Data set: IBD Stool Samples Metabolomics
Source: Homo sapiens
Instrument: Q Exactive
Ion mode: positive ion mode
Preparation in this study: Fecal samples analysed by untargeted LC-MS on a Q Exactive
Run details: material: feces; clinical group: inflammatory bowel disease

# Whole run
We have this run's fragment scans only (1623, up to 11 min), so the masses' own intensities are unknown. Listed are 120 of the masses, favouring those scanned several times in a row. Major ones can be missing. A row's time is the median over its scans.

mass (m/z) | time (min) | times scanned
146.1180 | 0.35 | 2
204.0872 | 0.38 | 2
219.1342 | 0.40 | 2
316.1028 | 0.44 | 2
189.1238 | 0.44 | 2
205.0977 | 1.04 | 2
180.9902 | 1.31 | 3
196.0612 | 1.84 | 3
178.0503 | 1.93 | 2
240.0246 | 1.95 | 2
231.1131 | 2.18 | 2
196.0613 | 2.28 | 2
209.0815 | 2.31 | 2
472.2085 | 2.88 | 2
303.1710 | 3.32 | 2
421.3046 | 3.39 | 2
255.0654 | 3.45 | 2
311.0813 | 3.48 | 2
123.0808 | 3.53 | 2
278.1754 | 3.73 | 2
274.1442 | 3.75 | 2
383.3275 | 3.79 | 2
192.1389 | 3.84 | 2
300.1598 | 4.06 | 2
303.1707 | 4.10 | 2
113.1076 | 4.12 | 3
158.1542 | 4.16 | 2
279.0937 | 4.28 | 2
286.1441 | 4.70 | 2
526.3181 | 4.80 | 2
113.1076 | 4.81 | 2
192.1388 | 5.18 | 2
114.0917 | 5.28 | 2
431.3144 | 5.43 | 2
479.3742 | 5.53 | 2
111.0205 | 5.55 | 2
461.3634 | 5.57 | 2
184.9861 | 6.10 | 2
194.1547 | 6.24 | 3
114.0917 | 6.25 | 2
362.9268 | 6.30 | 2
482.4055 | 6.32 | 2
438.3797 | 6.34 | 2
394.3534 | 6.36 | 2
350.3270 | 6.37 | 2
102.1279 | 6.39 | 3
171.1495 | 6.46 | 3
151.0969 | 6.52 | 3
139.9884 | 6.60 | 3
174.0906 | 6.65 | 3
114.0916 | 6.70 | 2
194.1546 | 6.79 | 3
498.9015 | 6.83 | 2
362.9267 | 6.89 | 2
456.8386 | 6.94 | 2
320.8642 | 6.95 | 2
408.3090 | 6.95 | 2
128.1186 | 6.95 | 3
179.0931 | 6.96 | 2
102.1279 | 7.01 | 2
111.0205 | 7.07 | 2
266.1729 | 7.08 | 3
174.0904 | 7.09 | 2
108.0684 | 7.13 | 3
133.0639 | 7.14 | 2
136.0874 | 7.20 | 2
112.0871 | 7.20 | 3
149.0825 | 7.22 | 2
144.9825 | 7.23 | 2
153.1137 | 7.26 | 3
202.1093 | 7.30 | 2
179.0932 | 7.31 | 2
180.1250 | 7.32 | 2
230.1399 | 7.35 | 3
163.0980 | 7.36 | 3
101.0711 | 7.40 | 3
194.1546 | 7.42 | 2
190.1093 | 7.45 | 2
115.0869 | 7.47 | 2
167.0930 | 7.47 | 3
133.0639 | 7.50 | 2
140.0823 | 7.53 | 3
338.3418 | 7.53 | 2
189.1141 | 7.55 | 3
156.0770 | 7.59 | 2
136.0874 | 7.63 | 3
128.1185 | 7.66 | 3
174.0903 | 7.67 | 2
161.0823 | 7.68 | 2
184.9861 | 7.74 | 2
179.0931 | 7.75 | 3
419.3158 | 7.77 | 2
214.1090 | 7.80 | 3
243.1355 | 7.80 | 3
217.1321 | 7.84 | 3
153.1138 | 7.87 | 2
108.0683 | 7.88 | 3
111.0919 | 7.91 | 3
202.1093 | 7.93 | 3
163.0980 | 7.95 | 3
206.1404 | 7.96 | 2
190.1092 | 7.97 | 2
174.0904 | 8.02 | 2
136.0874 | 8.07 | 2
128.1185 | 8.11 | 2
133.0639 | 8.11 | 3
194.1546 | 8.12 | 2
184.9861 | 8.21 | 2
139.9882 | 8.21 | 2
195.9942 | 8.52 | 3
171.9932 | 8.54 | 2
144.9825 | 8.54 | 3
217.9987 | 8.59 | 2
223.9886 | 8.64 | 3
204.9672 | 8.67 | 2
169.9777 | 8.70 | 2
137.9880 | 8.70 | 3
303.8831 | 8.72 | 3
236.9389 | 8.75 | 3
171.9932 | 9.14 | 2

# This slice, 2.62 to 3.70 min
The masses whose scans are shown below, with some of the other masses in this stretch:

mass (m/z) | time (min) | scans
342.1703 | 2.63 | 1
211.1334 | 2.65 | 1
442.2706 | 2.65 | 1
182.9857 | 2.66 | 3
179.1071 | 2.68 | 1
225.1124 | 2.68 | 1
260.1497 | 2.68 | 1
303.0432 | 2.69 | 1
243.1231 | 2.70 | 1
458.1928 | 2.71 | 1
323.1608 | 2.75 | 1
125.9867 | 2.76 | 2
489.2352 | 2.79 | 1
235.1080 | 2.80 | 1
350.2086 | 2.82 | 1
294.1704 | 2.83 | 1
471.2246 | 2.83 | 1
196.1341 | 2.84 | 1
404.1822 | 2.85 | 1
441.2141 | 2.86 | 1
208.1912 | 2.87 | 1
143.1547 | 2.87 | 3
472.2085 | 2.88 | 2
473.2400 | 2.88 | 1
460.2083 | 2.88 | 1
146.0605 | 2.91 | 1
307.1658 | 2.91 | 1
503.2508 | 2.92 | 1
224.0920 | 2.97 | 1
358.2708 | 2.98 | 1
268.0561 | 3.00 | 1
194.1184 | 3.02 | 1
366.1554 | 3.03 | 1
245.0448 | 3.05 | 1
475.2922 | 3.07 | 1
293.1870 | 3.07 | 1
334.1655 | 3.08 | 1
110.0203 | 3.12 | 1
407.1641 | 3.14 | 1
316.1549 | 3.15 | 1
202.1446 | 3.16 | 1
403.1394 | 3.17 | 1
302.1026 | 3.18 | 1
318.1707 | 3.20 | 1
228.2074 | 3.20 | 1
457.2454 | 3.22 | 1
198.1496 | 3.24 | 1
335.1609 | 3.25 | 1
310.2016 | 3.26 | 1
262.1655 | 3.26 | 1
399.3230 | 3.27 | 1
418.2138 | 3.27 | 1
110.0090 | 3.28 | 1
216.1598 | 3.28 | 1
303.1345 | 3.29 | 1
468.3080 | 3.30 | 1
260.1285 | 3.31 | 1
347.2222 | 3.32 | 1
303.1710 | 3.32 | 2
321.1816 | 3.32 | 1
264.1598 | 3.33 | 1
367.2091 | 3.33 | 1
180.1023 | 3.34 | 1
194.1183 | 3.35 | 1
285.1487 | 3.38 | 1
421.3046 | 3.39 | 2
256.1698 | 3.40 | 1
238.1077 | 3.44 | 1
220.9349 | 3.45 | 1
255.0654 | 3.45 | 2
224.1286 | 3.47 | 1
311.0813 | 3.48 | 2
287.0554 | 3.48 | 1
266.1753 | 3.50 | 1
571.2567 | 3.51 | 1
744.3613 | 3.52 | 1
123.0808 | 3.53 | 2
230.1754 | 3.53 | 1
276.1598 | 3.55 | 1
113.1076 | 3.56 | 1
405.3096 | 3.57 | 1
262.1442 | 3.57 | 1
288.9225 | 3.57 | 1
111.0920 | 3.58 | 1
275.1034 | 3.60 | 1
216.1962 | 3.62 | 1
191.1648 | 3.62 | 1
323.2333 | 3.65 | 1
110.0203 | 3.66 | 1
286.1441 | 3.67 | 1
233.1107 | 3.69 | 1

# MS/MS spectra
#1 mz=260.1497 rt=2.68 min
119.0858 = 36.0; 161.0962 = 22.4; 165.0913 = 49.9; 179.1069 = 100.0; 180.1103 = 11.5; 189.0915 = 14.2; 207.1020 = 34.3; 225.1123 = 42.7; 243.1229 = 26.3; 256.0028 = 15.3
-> The ion is C12H22NO5+. Confidence 1.00.
Fragment ions: 119.0858 = C9H11+; 161.0962 = C11H13O+; 165.0913 = C10H13O2+; 179.1069 = C11H15O2+; 189.0915 = C12H13O2+; 207.1020 = C12H15O3+ loss of 2 H2O + NH3; 225.1123 = C12H17O4+ loss of H2O + NH3; 243.1229 = C12H19O5+ loss of NH3

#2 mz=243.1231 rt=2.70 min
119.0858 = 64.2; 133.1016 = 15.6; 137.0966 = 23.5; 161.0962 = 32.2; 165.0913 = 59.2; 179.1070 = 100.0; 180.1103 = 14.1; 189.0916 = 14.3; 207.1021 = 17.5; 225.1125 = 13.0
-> The ion is C12H19O5+. Confidence 1.00.
Fragment ions: 119.0858 = C9H11+; 133.1016 = C10H13+; 137.0966 = C9H13O+; 161.0962 = C11H13O+; 165.0913 = C10H13O2+ loss of C2H6O3; 179.1070 = C11H15O2+ loss of CH2O2 + H2O; 189.0916 = C12H13O2+ loss of 3 H2O; 207.1021 = C12H15O3+ loss of 2 H2O; 225.1125 = C12H17O4+ loss of H2O

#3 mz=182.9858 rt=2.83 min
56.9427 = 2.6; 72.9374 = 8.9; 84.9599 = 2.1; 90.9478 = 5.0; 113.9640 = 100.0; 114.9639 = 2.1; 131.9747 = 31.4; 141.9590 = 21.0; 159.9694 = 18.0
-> Likely inorganic or metal-containing ion. Confidence 0.80.

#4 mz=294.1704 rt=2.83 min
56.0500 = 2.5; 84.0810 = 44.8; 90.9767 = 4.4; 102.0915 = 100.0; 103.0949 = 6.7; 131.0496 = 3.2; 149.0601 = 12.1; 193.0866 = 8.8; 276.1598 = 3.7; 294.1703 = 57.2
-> The ion is C16H24NO4+. Confidence 1.00.
Fragment ions: 84.0810 = C5H10N+; 102.0915 = C5H12NO+; 149.0601 = C9H9O2+; 193.0866 = C11H13O3+; 294.1703 = C16H24NO4+ precursor

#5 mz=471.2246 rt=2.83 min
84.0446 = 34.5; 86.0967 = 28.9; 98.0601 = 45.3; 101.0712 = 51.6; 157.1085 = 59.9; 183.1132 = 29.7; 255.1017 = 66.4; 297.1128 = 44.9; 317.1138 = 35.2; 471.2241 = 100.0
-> Best ion formula, uncertain: C24H31N4O6+. This ion alone may not settle the call. Confidence 0.83.
Fragment ions: 84.0446 = C4H6NO+; 86.0967 = C5H12N+; 98.0601 = C5H8NO+; 101.0712 = C4H9N2O+; 157.1085 = C6H13N4O+; 183.1132 = C9H15N2O2+; 255.1017 = C16H15O3+; 297.1128 = C18H17O4+; 317.1138 = C16H17N2O5+; 471.2241 = C24H31N4O6+ precursor

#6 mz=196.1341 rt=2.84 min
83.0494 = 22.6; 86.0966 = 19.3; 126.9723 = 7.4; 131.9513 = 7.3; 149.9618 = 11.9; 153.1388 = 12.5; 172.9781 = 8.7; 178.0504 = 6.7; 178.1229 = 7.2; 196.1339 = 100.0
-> Best ion formula, uncertain: C11H18NO2+.

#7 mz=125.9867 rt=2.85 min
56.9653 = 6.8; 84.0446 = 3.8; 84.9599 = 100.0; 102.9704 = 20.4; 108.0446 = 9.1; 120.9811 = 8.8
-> Probably not a sample metabolite as such: calcium adduct ion, CaC3H4NO2+. Confidence 0.65.

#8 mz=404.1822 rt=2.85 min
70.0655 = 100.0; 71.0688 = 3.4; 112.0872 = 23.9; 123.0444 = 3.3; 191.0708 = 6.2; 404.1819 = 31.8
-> Best ion formula, uncertain: C20H26N3O6+. This ion alone may not settle the call. Confidence 0.59.
Fragment ions: 70.0655 = C4H8N+; 112.0872 = C5H10N3+; 191.0708 = C11H11O3+; 404.1819 = C20H26N3O6+ precursor

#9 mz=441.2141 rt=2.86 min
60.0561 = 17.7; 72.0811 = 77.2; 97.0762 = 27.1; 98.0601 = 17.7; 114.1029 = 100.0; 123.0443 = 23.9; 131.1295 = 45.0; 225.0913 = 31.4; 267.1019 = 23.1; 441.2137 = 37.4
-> Best ion formula, uncertain: C23H29N4O5+. Confidence 0.59.
Fragment ions: 72.0811 = C4H10N+; 97.0762 = C5H9N2+; 98.0601 = C5H8NO+; 114.1029 = C5H12N3+; 123.0443 = C7H7O2+; 131.1295 = C5H15N4+; 225.0913 = C15H13O2+; 267.1019 = C17H15O3+; 441.2137 = C23H29N4O5+ precursor

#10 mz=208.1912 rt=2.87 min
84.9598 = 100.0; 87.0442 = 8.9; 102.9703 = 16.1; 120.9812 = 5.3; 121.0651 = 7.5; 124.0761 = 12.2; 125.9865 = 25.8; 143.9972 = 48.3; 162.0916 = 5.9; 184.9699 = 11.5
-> Best ion formula, uncertain: C10H26NO3+. This ion alone may not settle the call. Much of the strong signal is not assigned to this ion.

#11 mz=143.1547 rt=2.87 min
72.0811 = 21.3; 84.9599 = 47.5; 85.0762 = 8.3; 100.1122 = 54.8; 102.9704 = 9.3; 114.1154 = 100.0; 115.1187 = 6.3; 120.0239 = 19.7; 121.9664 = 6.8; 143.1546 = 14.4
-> C8H19N2+; most likely C8H18N2 as [M+H]+. No structure assigned. Confidence 0.74.
Fragment ions: 72.0811 = C4H10N+ loss of C4H9N; 85.0762 = C4H9N2+ loss of C4H10; 100.1122 = C6H14N+ loss of C2H5N; 143.1546 = C8H19N2+ precursor

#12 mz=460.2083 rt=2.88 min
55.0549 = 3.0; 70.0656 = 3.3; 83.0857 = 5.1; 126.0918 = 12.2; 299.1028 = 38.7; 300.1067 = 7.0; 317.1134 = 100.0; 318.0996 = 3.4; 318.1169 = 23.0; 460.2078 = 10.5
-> Best ion formula, uncertain: C23H30N3O7+. Confidence 0.73.
Fragment ions: 83.0857 = C6H11+; 126.0918 = C7H12NO+; 299.1028 = C16H15N2O4+; 317.1134 = C16H17N2O5+; 460.2078 = C23H30N3O7+ precursor

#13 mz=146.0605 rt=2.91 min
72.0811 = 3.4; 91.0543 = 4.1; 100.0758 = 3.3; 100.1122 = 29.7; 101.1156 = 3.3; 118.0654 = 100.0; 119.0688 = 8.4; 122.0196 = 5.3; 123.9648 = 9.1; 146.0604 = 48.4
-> The ion is C9H8NO+. Confidence 1.00. Likely class: Indoles and derivatives.
Fragment ions: 91.0543 = C7H7+ loss of C2HNO; 118.0654 = C8H8N+ loss of CO; 146.0604 = C9H8NO+ precursor

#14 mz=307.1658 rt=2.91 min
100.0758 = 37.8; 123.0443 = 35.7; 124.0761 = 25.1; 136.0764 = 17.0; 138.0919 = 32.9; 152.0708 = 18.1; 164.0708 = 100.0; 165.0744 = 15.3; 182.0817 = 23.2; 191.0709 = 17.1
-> Best ion formula, uncertain: C16H23N2O4+. Confidence 0.77.
Fragment ions: 100.0758 = C5H10NO+; 123.0443 = C7H7O2+; 124.0761 = C7H10NO+; 136.0764 = C8H10NO+; 138.0919 = C8H12NO+; 152.0708 = C8H10NO2+; 164.0708 = C9H10NO2+; 182.0817 = C9H12NO3+; 191.0709 = C11H11O3+

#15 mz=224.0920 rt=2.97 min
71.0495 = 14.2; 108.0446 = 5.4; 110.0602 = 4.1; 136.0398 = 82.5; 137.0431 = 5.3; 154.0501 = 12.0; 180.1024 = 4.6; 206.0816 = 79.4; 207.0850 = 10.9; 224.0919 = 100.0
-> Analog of N-Acetyl Mesalazine (CC(=O)Nc1ccc(O)c(C(=O)O)c1); mass difference +28.0313, +C2H4. Likely C11H13NO4, observed as [M+H]+. The link is tentative.
Fragment ions: 108.0446 = C6H6NO+; 136.0398 = C7H6NO2+ loss of C4H8O2; 154.0501 = C7H8NO3+ loss of C4H6O; 180.1024 = C10H14NO2+ loss of CO2; 206.0816 = C11H12NO3+ loss of H2O; 224.0919 = C11H14NO4+ precursor

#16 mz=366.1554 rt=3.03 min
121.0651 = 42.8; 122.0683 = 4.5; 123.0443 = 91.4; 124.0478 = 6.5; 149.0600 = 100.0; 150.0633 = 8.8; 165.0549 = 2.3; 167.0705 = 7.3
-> C18H24NO7+; most likely C18H20O7 as [M+NH4]+. No structure assigned. Confidence 0.93.
Fragment ions: 121.0651 = C8H9O+; 123.0443 = C7H7O2+; 149.0600 = C9H9O2+; 167.0705 = C9H11O3+

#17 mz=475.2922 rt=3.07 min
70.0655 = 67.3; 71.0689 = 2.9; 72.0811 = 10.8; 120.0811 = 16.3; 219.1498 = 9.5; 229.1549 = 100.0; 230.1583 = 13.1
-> The ion is C25H39N4O5+. Confidence 1.00. Likely class: Polypeptides.
Fragment ions: 70.0655 = C4H8N+; 72.0811 = C4H10N+; 120.0811 = C8H10N+; 219.1498 = C13H19N2O+; 229.1549 = C11H21N2O3+

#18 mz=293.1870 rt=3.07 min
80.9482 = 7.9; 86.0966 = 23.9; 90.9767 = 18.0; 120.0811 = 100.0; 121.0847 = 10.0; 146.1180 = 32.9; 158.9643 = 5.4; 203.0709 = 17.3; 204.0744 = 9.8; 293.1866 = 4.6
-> C16H25N2O3+; most likely C16H24N2O3 as [M+H]+. No structure assigned. Confidence 0.97. Likely class: Carboxylic acids and derivatives.
Chance of each structure for C16H24N2O3 [M+H]+: COC(=O)C(CC(C)C)NC(=O)C(N)Cc1ccccc1 35%; not listed 65%
Fragment ions: 86.0966 = C5H12N+; 120.0811 = C8H10N+; 146.1180 = C7H16NO2+; 293.1866 = C16H25N2O3+ precursor

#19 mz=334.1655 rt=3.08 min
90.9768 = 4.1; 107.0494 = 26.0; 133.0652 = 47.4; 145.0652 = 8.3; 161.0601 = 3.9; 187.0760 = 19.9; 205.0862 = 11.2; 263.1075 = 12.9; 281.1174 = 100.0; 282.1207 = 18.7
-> C18H24NO5+; most likely C18H20O5 as [M+NH4]+. No structure assigned. Confidence 0.96.
Fragment ions: 107.0494 = C7H7O+; 133.0652 = C9H9O+; 145.0652 = C10H9O+; 187.0760 = C12H11O2+; 205.0862 = C12H13O3+; 263.1075 = C18H15O2+; 281.1174 = C18H17O3+ loss of 2 H2O + NH3

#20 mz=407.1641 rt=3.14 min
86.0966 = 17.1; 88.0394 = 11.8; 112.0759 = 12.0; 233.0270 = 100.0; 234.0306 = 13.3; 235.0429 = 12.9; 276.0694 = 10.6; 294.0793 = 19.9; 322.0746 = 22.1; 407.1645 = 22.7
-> C20H27N2O5S+; most likely C20H26N2O5S as [M+H]+. No structure assigned. Confidence 0.95. Likely class: Carboxylic acids and derivatives.
Fragment ions: 86.0966 = C5H12N+; 88.0394 = C3H6NO2+; 112.0759 = C6H10NO+; 233.0270 = C12H9O3S+; 235.0429 = C12H11O3S+; 276.0694 = C14H14NO3S+; 294.0793 = C14H16NO4S+; 322.0746 = C15H16NO5S+ loss of C5H11N; 407.1645 = C20H27N2O5S+ precursor

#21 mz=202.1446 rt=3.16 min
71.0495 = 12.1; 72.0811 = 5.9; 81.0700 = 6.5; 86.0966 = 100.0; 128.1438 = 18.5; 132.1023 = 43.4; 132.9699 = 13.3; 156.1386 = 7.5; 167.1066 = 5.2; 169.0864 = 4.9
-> C10H20NO3+; most likely C10H19NO3 as [M+H]+. No structure assigned. Confidence 0.95. Likely class: Carboxylic acids and derivatives.
Fragment ions: 71.0495 = C4H7O+; 72.0811 = C4H10N+; 81.0700 = C6H9+; 86.0966 = C5H12N+; 128.1438 = C8H18N+ loss of C2H2O3; 132.1023 = C6H14NO2+ loss of C4H6O; 156.1386 = C9H18NO+ loss of CH2O2; 167.1066 = C10H15O2+ loss of H2O + NH3

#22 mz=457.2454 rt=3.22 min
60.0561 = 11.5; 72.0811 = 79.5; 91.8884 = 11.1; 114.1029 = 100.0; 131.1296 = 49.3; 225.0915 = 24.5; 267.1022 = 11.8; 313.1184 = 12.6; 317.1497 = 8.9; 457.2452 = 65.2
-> Fragments with one fitting formula: 131.1296 C5H15N4+, 114.1029 C5H12N3+, 72.0811 C4H10N+. Tentative formulas, best first: C24H33N4O5+ 0.34.

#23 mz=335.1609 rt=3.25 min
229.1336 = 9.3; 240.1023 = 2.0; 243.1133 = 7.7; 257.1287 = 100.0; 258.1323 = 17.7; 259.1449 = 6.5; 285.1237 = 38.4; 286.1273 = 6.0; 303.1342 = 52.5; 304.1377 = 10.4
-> C17H23N2O5+; most likely C17H22N2O5 as [M+H]+. No structure assigned. Confidence 0.99.
Fragment ions: 229.1336 = C14H17N2O+; 243.1133 = C14H15N2O2+ loss of C3H8O3; 257.1287 = C15H17N2O2+ loss of C2H6O3; 259.1449 = C15H19N2O2+ loss of C2H4O3; 285.1237 = C16H17N2O3+; 303.1342 = C16H19N2O4+ loss of CH4O

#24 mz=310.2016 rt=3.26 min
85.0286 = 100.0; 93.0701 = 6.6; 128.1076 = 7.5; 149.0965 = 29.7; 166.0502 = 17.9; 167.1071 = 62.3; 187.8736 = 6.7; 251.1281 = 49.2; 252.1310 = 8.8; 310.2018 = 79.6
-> Lipid: CAR 10:3 (C17H27NO4, [M+H]+). The chain is known only by its carbons and double bonds.
Fragment ions: 85.0286 = C4H5O2+; 93.0701 = C7H9+; 128.1076 = C7H14NO+; 149.0965 = C10H13O+; 166.0502 = C8H8NO3+; 167.1071 = C10H15O2+; 251.1281 = C14H19O4+ loss of C3H9N; 310.2018 = C17H28NO4+ precursor

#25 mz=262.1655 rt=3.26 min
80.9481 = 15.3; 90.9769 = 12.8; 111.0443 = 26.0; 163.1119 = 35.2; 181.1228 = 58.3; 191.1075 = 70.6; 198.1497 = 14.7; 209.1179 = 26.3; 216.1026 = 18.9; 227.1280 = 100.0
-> C12H24NO5+; most likely C12H20O5 as [M+NH4]+. No structure assigned. Confidence 0.96.
Fragment ions: 111.0443 = C6H7O2+; 163.1119 = C11H15O+; 181.1228 = C11H17O2+; 191.1075 = C12H15O2+; 198.1497 = C11H20NO2+ loss of CH2O2 + H2O; 209.1179 = C12H17O3+ loss of 2 H2O + NH3; 227.1280 = C12H19O4+ loss of H2O + NH3

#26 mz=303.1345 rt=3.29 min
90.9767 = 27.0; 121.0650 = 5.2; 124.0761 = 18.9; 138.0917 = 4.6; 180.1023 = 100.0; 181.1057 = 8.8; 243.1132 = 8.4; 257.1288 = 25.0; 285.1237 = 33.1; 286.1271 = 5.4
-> The ion is C16H19N2O4+. Confidence 0.99.
Fragment ions: 121.0650 = C8H9O+; 124.0761 = C7H10NO+; 138.0917 = C8H12NO+; 180.1023 = C10H14NO2+; 243.1132 = C14H15N2O2+ loss of C2H4O2; 257.1288 = C15H17N2O2+ loss of CH2O2; 285.1237 = C16H17N2O3+ loss of H2O

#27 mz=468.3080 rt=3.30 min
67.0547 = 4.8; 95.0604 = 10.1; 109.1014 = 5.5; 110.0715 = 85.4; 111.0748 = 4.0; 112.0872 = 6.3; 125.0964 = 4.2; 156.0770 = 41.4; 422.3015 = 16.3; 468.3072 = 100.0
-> C24H42N3O6+; most likely C24H41N3O6 as [M+H]+. No structure assigned. Confidence 0.94.
Fragment ions: 67.0547 = C5H7+; 95.0604 = C5H7N2+; 109.1014 = C8H13+; 110.0715 = C5H8N3+; 112.0872 = C5H10N3+; 125.0964 = C8H13O+; 156.0770 = C6H10N3O2+; 422.3015 = C23H40N3O4+ loss of CH2O2; 468.3072 = C24H42N3O6+ precursor

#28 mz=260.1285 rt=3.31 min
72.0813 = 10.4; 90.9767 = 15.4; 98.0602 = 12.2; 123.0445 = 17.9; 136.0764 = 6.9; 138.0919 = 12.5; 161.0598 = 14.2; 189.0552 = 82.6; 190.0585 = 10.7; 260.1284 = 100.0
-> C15H18NO3+; most likely C15H17NO3 as [M+H]+. No structure assigned. Confidence 0.95.
Chance of each structure for C15H17NO3 [M+H]+: O=C(C=CC=Cc1ccc(O)c(O)c1)N1CCCC1 (in silico) 17%; not listed 83%
Fragment ions: 72.0813 = C4H10N+; 98.0602 = C5H8NO+; 123.0445 = C7H7O2+; 136.0764 = C8H10NO+; 138.0919 = C8H12NO+; 161.0598 = C10H9O2+ loss of C5H9NO; 189.0552 = C11H9O3+ loss of C4H9N; 260.1284 = C15H18NO3+ precursor

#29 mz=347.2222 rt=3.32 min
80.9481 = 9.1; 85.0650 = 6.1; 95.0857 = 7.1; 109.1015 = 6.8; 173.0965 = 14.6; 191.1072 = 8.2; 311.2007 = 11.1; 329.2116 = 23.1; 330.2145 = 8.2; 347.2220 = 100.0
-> C21H31O4+; most likely C21H30O4 as [M+H]+. No structure assigned. Confidence 0.91. Likely class: Steroids and steroid derivatives.
Chance of each structure for C21H30O4 [M+H]+: CC(=O)C1CCC2C3=CC(=O)C4CC(O)C(O)CC4(C)C3CCC12C 34%; CC(=O)C1CCC2C3=CC(=O)C4CC(O)CCC4(C)C3C(O)CC12C 9%; CC(=O)C1CCC2C3C(=O)C=C4CC(O)CCC4(C)C3C(O)CC12C 6%; CC(=O)C1CCC2C3CCC4=CC(=O)C(O)C(O)C4(C)C3CCC12C 5%; not listed 46%
Fragment ions: 85.0650 = C5H9O+; 95.0857 = C7H11+; 109.1015 = C8H13+; 173.0965 = C12H13O+; 191.1072 = C12H15O2+; 311.2007 = C21H27O2+ loss of 2 H2O; 329.2116 = C21H29O3+ loss of H2O; 347.2220 = C21H31O4+ precursor

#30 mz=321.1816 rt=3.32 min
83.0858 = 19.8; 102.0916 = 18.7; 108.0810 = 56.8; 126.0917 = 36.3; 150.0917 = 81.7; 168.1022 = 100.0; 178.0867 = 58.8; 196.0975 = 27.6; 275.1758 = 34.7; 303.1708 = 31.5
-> The ion is C17H25N2O4+. Confidence 1.00.
Fragment ions: 83.0858 = C6H11+; 102.0916 = C5H12NO+; 108.0810 = C7H10N+; 126.0917 = C7H12NO+; 150.0917 = C9H12NO+; 168.1022 = C9H14NO2+; 178.0867 = C10H12NO2+; 196.0975 = C10H14NO3+; 275.1758 = C16H23N2O2+ loss of CH2O2; 303.1708 = C17H23N2O3+ loss of H2O

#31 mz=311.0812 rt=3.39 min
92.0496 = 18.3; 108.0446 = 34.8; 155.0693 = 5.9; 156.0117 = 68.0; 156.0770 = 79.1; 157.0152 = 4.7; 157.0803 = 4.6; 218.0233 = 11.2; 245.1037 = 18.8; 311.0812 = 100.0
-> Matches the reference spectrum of Sulfadimethoxine. Formula C12H14N4O4S, ion [M+H]+, structure COc1cc(NS(=O)(=O)c2ccc(N)cc2)nc(OC)n1. Ambiguous: Sulfadoxine (COc1ncnc(NS(=O)(=O)c2ccc(N)cc2)c1OC) fits too. (Benzenoids / Benzene and substituted derivatives).
Fragment ions: 92.0496 = C6H6N+; 108.0446 = C6H6NO+; 156.0117 = C6H6NO2S+; 156.0770 = C6H10N3O2+; 218.0233 = C6H8N3O4S+ loss of C6H7N; 245.1037 = C12H13N4O2+ loss of H2O2S; 311.0812 = C12H15N4O4S+ precursor

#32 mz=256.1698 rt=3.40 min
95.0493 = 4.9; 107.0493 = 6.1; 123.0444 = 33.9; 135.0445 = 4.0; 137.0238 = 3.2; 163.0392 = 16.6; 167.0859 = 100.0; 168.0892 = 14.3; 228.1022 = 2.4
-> The ion is C17H22NO+. Confidence 0.95. Likely class: Benzene and substituted derivatives.
Fragment ions: 95.0493 = C6H7O+; 107.0493 = C7H7O+; 167.0859 = C13H11+ loss of C4H11NO

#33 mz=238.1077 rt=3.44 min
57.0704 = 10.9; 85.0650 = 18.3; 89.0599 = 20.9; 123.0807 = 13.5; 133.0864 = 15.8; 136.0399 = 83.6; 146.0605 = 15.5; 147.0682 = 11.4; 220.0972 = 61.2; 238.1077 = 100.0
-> C12H16NO4+; most likely C12H15NO4 as [M+H]+. No structure assigned. Confidence 0.96. Likely class: Benzene and substituted derivatives.
Chance of each structure for C12H15NO4 [M+H]+: 2-hydroxy-5-(pentanoylamino)benzoic acid, CCCCC(=O)Nc1ccc(O)c(C(=O)O)c1 (in silico) 19%; not listed 81%
Fragment ions: 57.0704 = C4H9+; 85.0650 = C5H9O+; 89.0599 = C4H9O2+; 123.0807 = C8H11O+; 133.0864 = C6H13O3+; 136.0399 = C7H6NO2+; 146.0605 = C9H8NO+ loss of C3H8O3; 147.0682 = C9H9NO+•; 220.0972 = C12H14NO3+ loss of H2O; 238.1077 = C12H16NO4+ precursor

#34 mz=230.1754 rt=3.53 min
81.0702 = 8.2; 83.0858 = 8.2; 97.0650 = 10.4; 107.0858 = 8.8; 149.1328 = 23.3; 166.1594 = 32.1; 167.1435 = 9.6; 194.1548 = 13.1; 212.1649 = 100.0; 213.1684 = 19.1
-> C12H24NO3+; most likely C12H23NO3 as [M+H]+. No structure assigned. Confidence 0.96. Likely class: Fatty Acyls.
Chance of each structure for C12H23NO3 [M+H]+: 12-amino-12-oxododecanoic acid, NC(=O)CCCCCCCCCCC(=O)O (in silico) 21%; not listed 79%
Fragment ions: 81.0702 = C6H9+; 83.0858 = C6H11+; 97.0650 = C6H9O+; 107.0858 = C8H11+; 149.1328 = C11H17+; 166.1594 = C11H20N+ loss of CH2O2 + H2O; 167.1435 = C11H19O+ loss of CH5NO2; 194.1548 = C12H20NO+ loss of 2 H2O; 212.1649 = C12H22NO2+ loss of H2O

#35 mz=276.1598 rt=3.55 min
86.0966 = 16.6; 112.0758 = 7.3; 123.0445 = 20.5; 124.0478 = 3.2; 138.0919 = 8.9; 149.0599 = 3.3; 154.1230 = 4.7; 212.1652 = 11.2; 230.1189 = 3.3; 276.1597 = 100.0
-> C16H22NO3+; most likely C16H21NO3 as [M+H]+. No structure assigned. Confidence 0.96.
Chance of each structure for C16H21NO3 [M+H]+: O=C(C=CCCc1ccc(O)c(O)c1)N1CCCCC1 (in silico) 21%; not listed 79%
Fragment ions: 86.0966 = C5H12N+; 112.0758 = C6H10NO+; 123.0445 = C7H7O2+; 138.0919 = C8H12NO+; 149.0599 = C9H9O2+; 154.1230 = C9H16NO+; 230.1189 = C14H16NO2+ loss of C2H6O; 276.1597 = C16H22NO3+ precursor

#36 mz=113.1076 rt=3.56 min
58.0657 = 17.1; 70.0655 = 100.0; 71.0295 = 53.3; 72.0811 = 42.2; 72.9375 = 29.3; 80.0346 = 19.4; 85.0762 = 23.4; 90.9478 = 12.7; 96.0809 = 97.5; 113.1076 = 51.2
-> The ion is C6H13N2+. Confidence 1.00.
Fragment ions: 58.0657 = C3H8N+ loss of C3H5N; 70.0655 = C4H8N+ loss of C2H5N; 72.0811 = C4H10N+ loss of C2H3N; 85.0762 = C4H9N2+ loss of C2H4; 96.0809 = C6H10N+ loss of NH3; 113.1076 = C6H13N2+ precursor

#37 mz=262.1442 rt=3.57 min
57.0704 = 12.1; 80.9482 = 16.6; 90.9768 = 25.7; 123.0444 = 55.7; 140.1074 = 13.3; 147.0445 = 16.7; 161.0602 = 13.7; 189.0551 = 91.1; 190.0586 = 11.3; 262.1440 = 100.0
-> C15H20NO3+; most likely C15H19NO3 as [M+H]+. No structure assigned. Confidence 0.98. Likely class: Phenols.
Chance of each structure for C15H19NO3 [M+H]+: CC(C)CNC(=O)C=CC=Cc1ccc(O)c(O)c1 (in silico) 20%; not listed 80%
Fragment ions: 57.0704 = C4H9+; 123.0444 = C7H7O2+; 140.1074 = C8H14NO+; 147.0445 = C9H7O2+; 161.0602 = C10H9O2+; 189.0551 = C11H9O3+ loss of C4H11N; 262.1440 = C15H20NO3+ precursor

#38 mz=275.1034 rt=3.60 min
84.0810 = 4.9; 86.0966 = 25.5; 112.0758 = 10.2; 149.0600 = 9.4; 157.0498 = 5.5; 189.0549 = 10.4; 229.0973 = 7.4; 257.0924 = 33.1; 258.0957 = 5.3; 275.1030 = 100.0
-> The ion is C14H15N2O4+. Confidence 0.91.
Fragment ions: 84.0810 = C5H10N+; 112.0758 = C6H10NO+; 149.0600 = C9H9O2+; 157.0498 = C7H9O4+; 189.0549 = C11H9O3+ loss of C3H6N2O; 229.0973 = C13H13N2O2+ loss of CH2O2; 257.0924 = C14H13N2O3+ loss of H2O; 275.1030 = C14H15N2O4+ precursor

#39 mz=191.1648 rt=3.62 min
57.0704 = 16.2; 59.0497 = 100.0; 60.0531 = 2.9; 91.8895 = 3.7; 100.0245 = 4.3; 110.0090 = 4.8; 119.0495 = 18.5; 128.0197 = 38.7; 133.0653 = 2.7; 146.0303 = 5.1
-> C10H23O3+; most likely C10H22O3 as [M+H]+. No structure assigned. Confidence 0.90. Likely class: Organooxygen compounds.
Chance of each structure for C10H22O3 [M+H]+: 1-(1-butoxypropan-2-yloxy)propan-2-ol, CCCCOCC(C)OCC(C)O 27%; 2-(2-butoxypropoxy)propan-1-ol, CCCCOC(C)COC(C)CO 5%; 3-(3-butoxypropoxy)propan-1-ol, CCCCOCCCOCCCO (in silico) 3%; 1-(2-butoxypropoxy)propan-2-ol, CCCCOC(C)COCC(C)O 3%; not listed 62%
Fragment ions: 57.0704 = C4H9+; 59.0497 = C3H7O+

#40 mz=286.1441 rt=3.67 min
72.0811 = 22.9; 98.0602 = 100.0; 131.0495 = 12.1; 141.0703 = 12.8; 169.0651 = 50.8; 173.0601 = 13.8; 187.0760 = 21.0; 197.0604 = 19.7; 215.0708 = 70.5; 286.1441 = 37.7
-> C17H20NO3+; most likely C17H19NO3 as [M+H]+. No structure assigned. Confidence 0.98.
Chance of each structure for C17H19NO3 [M+H]+: O=C(C=CC=CC=Cc1ccc(O)c(O)c1)N1CCCC1 (in silico) 17%; not listed 83%
Fragment ions: 72.0811 = C4H10N+; 98.0602 = C5H8NO+; 131.0495 = C9H7O+; 141.0703 = C11H9+; 169.0651 = C12H9O+; 173.0601 = C11H9O2+; 187.0760 = C12H11O2+ loss of C5H9NO; 197.0604 = C13H9O2+ loss of C4H11NO; 215.0708 = C13H11O3+ loss of C4H9N; 286.1441 = C17H20NO3+ precursor

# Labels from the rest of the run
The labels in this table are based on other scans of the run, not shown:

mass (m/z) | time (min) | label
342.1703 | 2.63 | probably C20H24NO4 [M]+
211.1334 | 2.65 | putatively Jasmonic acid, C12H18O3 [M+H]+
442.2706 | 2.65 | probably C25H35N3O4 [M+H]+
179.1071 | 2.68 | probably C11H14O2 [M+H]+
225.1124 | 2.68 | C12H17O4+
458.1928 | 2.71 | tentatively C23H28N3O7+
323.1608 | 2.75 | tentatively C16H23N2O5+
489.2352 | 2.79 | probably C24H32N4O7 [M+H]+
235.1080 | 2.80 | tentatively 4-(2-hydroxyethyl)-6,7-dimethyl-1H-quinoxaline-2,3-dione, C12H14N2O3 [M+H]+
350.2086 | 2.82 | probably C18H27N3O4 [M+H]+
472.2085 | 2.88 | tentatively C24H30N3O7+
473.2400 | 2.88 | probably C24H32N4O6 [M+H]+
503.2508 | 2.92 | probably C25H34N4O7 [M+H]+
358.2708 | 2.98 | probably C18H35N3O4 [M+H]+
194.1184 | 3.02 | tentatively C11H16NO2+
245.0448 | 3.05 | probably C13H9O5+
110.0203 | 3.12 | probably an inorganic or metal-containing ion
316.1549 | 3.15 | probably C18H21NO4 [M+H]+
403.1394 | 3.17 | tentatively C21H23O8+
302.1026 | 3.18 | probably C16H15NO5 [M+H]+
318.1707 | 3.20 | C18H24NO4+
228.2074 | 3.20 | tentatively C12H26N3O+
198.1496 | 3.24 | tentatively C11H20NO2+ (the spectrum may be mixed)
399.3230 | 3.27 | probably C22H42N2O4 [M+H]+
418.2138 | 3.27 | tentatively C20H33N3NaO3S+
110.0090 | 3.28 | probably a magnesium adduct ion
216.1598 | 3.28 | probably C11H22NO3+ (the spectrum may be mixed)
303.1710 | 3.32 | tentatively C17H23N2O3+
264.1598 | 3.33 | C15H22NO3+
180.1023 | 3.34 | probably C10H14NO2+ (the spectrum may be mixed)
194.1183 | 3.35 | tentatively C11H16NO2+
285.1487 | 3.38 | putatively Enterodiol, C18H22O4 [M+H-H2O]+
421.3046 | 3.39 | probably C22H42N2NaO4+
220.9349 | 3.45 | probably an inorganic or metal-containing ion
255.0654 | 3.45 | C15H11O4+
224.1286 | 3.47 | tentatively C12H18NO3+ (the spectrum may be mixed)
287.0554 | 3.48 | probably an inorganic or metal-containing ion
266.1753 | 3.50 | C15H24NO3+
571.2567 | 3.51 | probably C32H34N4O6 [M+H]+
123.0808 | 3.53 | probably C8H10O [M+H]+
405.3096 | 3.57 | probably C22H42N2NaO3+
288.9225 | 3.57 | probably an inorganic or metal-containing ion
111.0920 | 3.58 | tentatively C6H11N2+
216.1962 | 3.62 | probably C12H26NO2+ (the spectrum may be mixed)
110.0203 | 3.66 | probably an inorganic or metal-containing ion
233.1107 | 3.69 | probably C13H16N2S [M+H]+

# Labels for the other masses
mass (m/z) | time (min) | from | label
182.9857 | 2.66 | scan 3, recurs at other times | probably an inorganic or metal-containing ion (perhaps background, or a peak's tail)
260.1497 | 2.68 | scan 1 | C12H22NO5+
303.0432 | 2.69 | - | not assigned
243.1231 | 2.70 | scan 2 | C12H19O5+
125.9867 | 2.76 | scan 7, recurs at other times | probably a calcium adduct ion (perhaps background, or a peak's tail)
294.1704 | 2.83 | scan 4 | C16H24NO4+
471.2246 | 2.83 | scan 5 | tentatively C24H31N4O6+
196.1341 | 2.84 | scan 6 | tentatively C11H18NO2+
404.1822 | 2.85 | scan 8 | tentatively C20H26N3O6+
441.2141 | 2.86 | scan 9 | tentatively C23H29N4O5+
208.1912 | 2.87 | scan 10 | tentatively C10H26NO3+ (the spectrum may be mixed)
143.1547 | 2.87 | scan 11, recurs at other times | probably C8H18N2 [M+H]+ (perhaps background, or a peak's tail)
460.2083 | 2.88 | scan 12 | tentatively C23H30N3O7+
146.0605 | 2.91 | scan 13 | C9H8NO+
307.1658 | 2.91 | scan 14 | tentatively C16H23N2O4+
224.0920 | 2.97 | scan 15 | probably C11H13NO4 [M+H]+
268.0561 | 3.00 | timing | probably [M+2Na-H]+ of the molecule that gives 224.0920 (C11H13NO4)
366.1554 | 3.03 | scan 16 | probably C18H20O7 [M+NH4]+
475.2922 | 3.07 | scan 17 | C25H39N4O5+
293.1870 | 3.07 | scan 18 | probably C16H24N2O3 [M+H]+
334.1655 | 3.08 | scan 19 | probably C18H20O5 [M+NH4]+
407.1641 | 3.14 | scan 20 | probably C20H26N2O5S [M+H]+
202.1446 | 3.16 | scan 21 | probably C10H19NO3 [M+H]+
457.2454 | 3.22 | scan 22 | not assigned
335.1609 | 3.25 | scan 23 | probably C17H22N2O5 [M+H]+
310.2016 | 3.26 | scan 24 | CAR 10:3, C17H27NO4 [M+H]+
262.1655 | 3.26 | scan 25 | probably C12H20O5 [M+NH4]+
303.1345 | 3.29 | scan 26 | C16H19N2O4+
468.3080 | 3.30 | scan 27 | probably C24H41N3O6 [M+H]+
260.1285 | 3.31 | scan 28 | probably C15H17NO3 [M+H]+
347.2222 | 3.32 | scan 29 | probably C21H30O4 [M+H]+
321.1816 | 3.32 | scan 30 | C17H25N2O4+
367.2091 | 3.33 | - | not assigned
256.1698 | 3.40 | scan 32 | C17H22NO+
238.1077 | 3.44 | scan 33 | probably C12H15NO4 [M+H]+
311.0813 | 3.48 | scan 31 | putatively Sulfadimethoxine or an isomer, C12H14N4O4S [M+H]+, often an added standard
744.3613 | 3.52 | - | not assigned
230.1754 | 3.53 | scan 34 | probably C12H23NO3 [M+H]+
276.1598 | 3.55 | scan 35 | probably C16H21NO3 [M+H]+
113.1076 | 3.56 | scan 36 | C6H13N2+
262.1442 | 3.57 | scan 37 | probably C15H19NO3 [M+H]+
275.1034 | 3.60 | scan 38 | C14H15N2O4+
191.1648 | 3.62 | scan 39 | probably C10H22O3 [M+H]+
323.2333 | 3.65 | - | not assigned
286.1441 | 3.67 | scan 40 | probably C17H19NO3 [M+H]+

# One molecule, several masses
- At 2.97 min, 2 masses probably come from one molecule, C11H13NO4: 224.0920 [M+H]+ and 268.0561 [M+2Na-H]+.